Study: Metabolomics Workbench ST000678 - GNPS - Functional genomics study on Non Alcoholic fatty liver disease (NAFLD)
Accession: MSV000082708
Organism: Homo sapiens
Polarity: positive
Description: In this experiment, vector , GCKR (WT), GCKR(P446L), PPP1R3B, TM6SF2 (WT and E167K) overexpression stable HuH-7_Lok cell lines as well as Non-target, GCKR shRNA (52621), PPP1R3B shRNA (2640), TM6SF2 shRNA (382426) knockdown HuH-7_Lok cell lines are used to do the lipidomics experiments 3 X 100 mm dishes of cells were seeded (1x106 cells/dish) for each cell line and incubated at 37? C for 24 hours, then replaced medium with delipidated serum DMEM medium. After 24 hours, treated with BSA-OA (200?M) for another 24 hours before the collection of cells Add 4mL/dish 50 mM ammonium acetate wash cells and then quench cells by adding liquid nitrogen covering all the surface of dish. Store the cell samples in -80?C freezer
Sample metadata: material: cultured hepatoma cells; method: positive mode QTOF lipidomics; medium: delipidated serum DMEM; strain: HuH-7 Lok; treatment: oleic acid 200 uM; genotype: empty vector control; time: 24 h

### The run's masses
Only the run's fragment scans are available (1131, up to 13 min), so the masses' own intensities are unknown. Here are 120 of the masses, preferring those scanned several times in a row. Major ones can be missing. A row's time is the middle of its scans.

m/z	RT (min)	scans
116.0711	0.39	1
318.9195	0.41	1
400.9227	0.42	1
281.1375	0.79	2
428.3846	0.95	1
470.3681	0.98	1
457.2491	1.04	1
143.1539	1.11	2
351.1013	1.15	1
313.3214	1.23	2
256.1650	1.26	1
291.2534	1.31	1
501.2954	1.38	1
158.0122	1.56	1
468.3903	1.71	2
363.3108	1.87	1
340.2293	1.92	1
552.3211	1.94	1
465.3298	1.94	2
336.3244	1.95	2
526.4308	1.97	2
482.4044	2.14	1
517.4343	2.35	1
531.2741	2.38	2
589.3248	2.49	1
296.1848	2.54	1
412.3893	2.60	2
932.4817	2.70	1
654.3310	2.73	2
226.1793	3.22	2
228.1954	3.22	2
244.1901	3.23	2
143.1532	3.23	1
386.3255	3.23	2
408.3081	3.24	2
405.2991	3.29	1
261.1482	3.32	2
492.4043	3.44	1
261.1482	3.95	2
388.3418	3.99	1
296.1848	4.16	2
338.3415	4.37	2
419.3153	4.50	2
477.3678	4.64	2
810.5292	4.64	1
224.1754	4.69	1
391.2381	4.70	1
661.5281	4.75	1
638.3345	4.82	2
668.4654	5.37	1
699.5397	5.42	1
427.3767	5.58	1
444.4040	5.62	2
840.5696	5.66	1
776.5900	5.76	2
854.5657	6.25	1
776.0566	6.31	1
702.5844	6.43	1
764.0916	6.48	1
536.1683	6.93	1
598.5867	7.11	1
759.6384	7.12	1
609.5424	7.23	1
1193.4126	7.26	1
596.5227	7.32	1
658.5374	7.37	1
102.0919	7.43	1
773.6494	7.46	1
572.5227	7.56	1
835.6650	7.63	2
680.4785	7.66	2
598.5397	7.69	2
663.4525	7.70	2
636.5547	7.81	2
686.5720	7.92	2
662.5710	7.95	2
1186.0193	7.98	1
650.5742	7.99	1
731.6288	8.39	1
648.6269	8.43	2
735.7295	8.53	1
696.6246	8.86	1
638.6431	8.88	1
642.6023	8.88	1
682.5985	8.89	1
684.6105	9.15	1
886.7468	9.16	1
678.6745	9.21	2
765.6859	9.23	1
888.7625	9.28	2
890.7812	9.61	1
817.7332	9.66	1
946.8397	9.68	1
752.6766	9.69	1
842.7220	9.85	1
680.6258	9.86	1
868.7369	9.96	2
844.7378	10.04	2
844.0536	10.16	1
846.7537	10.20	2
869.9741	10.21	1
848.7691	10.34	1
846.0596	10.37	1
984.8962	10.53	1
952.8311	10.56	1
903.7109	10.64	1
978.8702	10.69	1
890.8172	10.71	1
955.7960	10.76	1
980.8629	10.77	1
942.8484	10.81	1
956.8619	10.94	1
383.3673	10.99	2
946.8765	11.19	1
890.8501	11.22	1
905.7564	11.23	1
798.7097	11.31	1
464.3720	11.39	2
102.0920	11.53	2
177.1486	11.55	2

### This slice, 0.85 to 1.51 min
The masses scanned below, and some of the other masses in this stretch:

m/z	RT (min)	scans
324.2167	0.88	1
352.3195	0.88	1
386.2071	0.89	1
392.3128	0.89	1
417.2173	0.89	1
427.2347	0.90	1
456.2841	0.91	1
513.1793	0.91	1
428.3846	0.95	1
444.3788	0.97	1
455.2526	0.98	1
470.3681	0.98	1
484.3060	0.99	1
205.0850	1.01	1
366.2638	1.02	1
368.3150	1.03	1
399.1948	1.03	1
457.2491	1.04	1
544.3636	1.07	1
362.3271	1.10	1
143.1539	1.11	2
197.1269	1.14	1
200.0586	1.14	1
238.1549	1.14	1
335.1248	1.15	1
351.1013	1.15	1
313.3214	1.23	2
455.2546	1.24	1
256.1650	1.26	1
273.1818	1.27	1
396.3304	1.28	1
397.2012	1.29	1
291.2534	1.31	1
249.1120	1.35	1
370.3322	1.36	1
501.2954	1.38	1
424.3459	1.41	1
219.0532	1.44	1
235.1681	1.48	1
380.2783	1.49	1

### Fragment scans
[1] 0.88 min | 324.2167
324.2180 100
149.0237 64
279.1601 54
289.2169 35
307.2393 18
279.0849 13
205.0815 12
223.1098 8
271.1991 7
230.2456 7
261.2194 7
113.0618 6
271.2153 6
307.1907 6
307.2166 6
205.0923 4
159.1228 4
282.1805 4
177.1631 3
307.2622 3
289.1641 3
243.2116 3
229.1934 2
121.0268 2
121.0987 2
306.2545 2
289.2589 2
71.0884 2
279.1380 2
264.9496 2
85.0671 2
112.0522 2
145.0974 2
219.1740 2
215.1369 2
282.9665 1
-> Ion formula probably C18H30NO4+. A better scan would help confirm this. Estimated probability 0.89.
Assigned peaks: 149.0237 C8H5O3+; 177.1631 C13H21+ (loss of C5H9NO4); 279.1601 C16H23O4+ (loss of C2H7N); 307.1907 C18H27O4+ (loss of NH3); 324.2180 C18H30NO4+ (precursor)

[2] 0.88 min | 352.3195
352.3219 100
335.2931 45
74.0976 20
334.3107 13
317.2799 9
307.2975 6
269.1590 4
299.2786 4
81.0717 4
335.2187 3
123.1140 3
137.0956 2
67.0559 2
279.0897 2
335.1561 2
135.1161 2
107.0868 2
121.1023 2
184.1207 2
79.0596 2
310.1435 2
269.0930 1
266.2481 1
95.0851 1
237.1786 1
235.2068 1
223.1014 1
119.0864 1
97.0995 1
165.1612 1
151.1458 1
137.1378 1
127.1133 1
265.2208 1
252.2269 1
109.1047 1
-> Ion formula probably C22H42NO2+. A better scan would help confirm this. Estimated probability 0.79.
Assigned peaks: 135.1161 C10H15+; 137.0956 C9H13O+; 307.2975 C21H39O+ (loss of CH3NO); 334.3107 C22H40NO+ (loss of H2O); 335.2931 C22H39O2+ (loss of NH3); 352.3219 C22H42NO2+ (precursor)

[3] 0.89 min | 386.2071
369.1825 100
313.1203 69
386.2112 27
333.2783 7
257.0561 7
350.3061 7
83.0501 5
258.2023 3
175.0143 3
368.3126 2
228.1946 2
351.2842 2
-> Ion formula probably C19H33NO5P+. Estimated probability 0.57.
Assigned peaks: 257.0561 C11H14O5P+ (loss of C8H19N); 313.1203 C15H22O5P+ (loss of C4H11N); 369.1825 C19H30O5P+ (loss of NH3); 386.2112 C19H33NO5P+ (precursor)

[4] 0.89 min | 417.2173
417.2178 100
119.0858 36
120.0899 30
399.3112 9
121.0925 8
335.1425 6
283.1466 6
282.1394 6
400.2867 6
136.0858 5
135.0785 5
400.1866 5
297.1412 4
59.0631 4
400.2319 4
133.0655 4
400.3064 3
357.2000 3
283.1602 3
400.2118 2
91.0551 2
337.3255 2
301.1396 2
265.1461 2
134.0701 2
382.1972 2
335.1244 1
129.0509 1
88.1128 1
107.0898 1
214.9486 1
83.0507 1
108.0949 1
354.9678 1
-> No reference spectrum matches. No formula scored well. Low-mass fragments fit 136.0858 C7H10N3+, 119.0858 C9H11+.

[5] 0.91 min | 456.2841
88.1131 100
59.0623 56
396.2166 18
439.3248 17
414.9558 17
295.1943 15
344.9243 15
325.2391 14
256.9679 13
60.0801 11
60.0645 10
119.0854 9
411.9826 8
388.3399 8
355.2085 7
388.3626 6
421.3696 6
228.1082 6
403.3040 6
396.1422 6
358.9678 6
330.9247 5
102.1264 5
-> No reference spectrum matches. No formula scored well. Low-mass fragments fit 119.0854 C9H11+, 60.0801 C3H10N+.

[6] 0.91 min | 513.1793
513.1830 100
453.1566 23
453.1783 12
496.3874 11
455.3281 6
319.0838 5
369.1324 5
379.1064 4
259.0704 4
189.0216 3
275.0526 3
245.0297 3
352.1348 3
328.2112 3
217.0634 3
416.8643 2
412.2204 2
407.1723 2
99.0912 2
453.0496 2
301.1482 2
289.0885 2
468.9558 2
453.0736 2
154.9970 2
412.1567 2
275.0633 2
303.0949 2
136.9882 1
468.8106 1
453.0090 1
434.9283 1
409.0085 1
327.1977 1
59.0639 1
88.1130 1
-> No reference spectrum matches. No formula scored well. Neutral losses: C2H4O2 to 453.1566. Low-mass fragments fit 99.0912 C5H11N2+.

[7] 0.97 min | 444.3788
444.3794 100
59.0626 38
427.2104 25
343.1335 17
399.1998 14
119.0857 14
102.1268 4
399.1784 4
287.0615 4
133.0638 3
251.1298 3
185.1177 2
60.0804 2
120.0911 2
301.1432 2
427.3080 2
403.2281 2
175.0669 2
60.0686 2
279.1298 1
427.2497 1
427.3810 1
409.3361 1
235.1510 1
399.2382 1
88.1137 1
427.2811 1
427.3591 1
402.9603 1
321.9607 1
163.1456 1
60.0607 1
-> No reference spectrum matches. No formula scored well. Low-mass fragments fit 119.0857 C9H11+, 102.1268 C6H16N+, 60.0804 C3H10N+.

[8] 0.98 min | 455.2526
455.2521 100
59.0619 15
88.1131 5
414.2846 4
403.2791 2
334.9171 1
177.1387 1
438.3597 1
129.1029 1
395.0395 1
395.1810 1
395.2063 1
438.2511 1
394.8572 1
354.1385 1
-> Ion formula probably C26H35N2O5+. This ion alone may not settle the call.

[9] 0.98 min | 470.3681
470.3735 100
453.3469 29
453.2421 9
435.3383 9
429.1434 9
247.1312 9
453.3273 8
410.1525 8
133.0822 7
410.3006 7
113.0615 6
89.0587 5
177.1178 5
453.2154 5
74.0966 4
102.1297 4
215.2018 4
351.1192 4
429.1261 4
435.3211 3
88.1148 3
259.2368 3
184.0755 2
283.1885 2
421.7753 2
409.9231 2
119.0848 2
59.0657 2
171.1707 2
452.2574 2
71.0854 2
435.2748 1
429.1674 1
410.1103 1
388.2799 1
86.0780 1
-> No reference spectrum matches. No formula scored well. Low-mass fragments fit 119.0848 C9H11+, 89.0587 C4H9O2+, 74.0966 C4H12N+, 71.0854 C5H11+.

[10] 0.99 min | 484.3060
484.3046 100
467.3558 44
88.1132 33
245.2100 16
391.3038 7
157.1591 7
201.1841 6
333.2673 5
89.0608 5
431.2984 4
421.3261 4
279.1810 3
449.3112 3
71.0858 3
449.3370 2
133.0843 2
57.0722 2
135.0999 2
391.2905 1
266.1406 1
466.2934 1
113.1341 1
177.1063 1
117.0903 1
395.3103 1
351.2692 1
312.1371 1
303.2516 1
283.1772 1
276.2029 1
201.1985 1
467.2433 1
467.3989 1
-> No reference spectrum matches. No formula scored well. Low-mass fragments fit 157.1591 C10H21O+, 71.0858 C5H11+.

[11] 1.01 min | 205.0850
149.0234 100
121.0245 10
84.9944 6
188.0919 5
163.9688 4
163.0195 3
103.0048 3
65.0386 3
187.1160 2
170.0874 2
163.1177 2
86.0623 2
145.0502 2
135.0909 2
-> Likely Monobutyl phthalate, CCCCOC(=O)c1ccccc1C(=O)O or a close isomer (C12H14O4, [M+H-H2O]+). Estimated probability 0.80. Likely class: Benzene and substituted derivatives.
Structure candidates for C12H14O4 [M+H-H2O]+, most likely first: Monobutyl phthalate, CCCCOC(=O)c1ccccc1C(=O)O, p=0.38; other, p=0.62
Assigned peaks: 149.0234 C8H5O3+ (loss of C4H8)

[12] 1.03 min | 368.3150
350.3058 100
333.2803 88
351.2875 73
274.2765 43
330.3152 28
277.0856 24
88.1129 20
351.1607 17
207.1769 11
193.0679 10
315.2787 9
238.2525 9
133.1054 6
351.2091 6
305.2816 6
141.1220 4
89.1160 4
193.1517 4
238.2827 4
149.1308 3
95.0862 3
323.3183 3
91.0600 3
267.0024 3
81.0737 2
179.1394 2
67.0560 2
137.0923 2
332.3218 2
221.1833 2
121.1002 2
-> Ion formula probably C22H42NO3+. This ion alone may not settle the call.

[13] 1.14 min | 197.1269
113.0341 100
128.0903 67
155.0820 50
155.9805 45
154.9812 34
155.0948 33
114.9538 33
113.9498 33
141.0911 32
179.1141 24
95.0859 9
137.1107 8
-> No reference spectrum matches. No formula scored well. Low-mass fragments fit 141.0911 C8H13O2+, 113.0341 C4H5N2O2+, 95.0859 C7H11+.

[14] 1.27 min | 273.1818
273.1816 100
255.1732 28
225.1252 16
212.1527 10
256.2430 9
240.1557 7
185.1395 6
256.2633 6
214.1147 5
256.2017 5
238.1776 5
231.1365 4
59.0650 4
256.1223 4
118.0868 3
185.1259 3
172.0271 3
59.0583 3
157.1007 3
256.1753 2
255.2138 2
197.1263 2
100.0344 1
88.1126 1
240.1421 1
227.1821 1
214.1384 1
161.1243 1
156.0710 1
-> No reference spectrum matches. No formula scored well. Low-mass fragments fit 118.0868 C5H12NO2+.

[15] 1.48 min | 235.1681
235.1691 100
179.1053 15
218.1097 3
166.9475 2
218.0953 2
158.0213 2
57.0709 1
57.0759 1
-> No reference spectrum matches. Formula candidates: C15H23O2+, score 0.18. Neutral losses: C4H8 to 179.1053.

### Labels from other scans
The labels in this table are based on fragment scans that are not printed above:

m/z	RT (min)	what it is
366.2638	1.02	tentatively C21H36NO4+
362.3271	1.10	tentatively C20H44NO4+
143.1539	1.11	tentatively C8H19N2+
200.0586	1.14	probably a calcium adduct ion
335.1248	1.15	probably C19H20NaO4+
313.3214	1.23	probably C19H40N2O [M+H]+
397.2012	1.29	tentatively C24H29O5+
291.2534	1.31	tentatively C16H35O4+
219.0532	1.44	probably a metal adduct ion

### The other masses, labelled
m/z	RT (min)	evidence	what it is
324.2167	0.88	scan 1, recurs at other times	tentatively C18H30NO4+ (perhaps background, or a peak's tail)
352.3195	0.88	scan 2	tentatively C22H42NO2+
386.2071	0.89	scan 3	tentatively C19H33NO5P+
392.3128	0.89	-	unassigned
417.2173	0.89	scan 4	unassigned
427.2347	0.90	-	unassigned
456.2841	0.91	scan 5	unassigned
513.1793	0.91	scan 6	unassigned
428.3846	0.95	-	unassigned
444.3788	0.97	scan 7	unassigned
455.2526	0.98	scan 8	tentatively C26H35N2O5+
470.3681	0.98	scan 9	unassigned
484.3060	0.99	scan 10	unassigned
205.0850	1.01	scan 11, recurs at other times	likely Monobutyl phthalate or an isomer, C12H14O4 [M+H-H2O]+, usually a lab contaminant (perhaps background, or a peak's tail)
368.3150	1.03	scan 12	tentatively C22H42NO3+
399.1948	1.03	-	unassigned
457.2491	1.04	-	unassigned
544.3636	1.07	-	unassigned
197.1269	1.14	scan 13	unassigned
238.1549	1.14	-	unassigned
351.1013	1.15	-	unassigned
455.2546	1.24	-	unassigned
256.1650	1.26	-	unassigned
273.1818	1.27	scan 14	unassigned
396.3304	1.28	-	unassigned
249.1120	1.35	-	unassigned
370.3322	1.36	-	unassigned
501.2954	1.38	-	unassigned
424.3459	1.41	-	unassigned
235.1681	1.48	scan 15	unassigned
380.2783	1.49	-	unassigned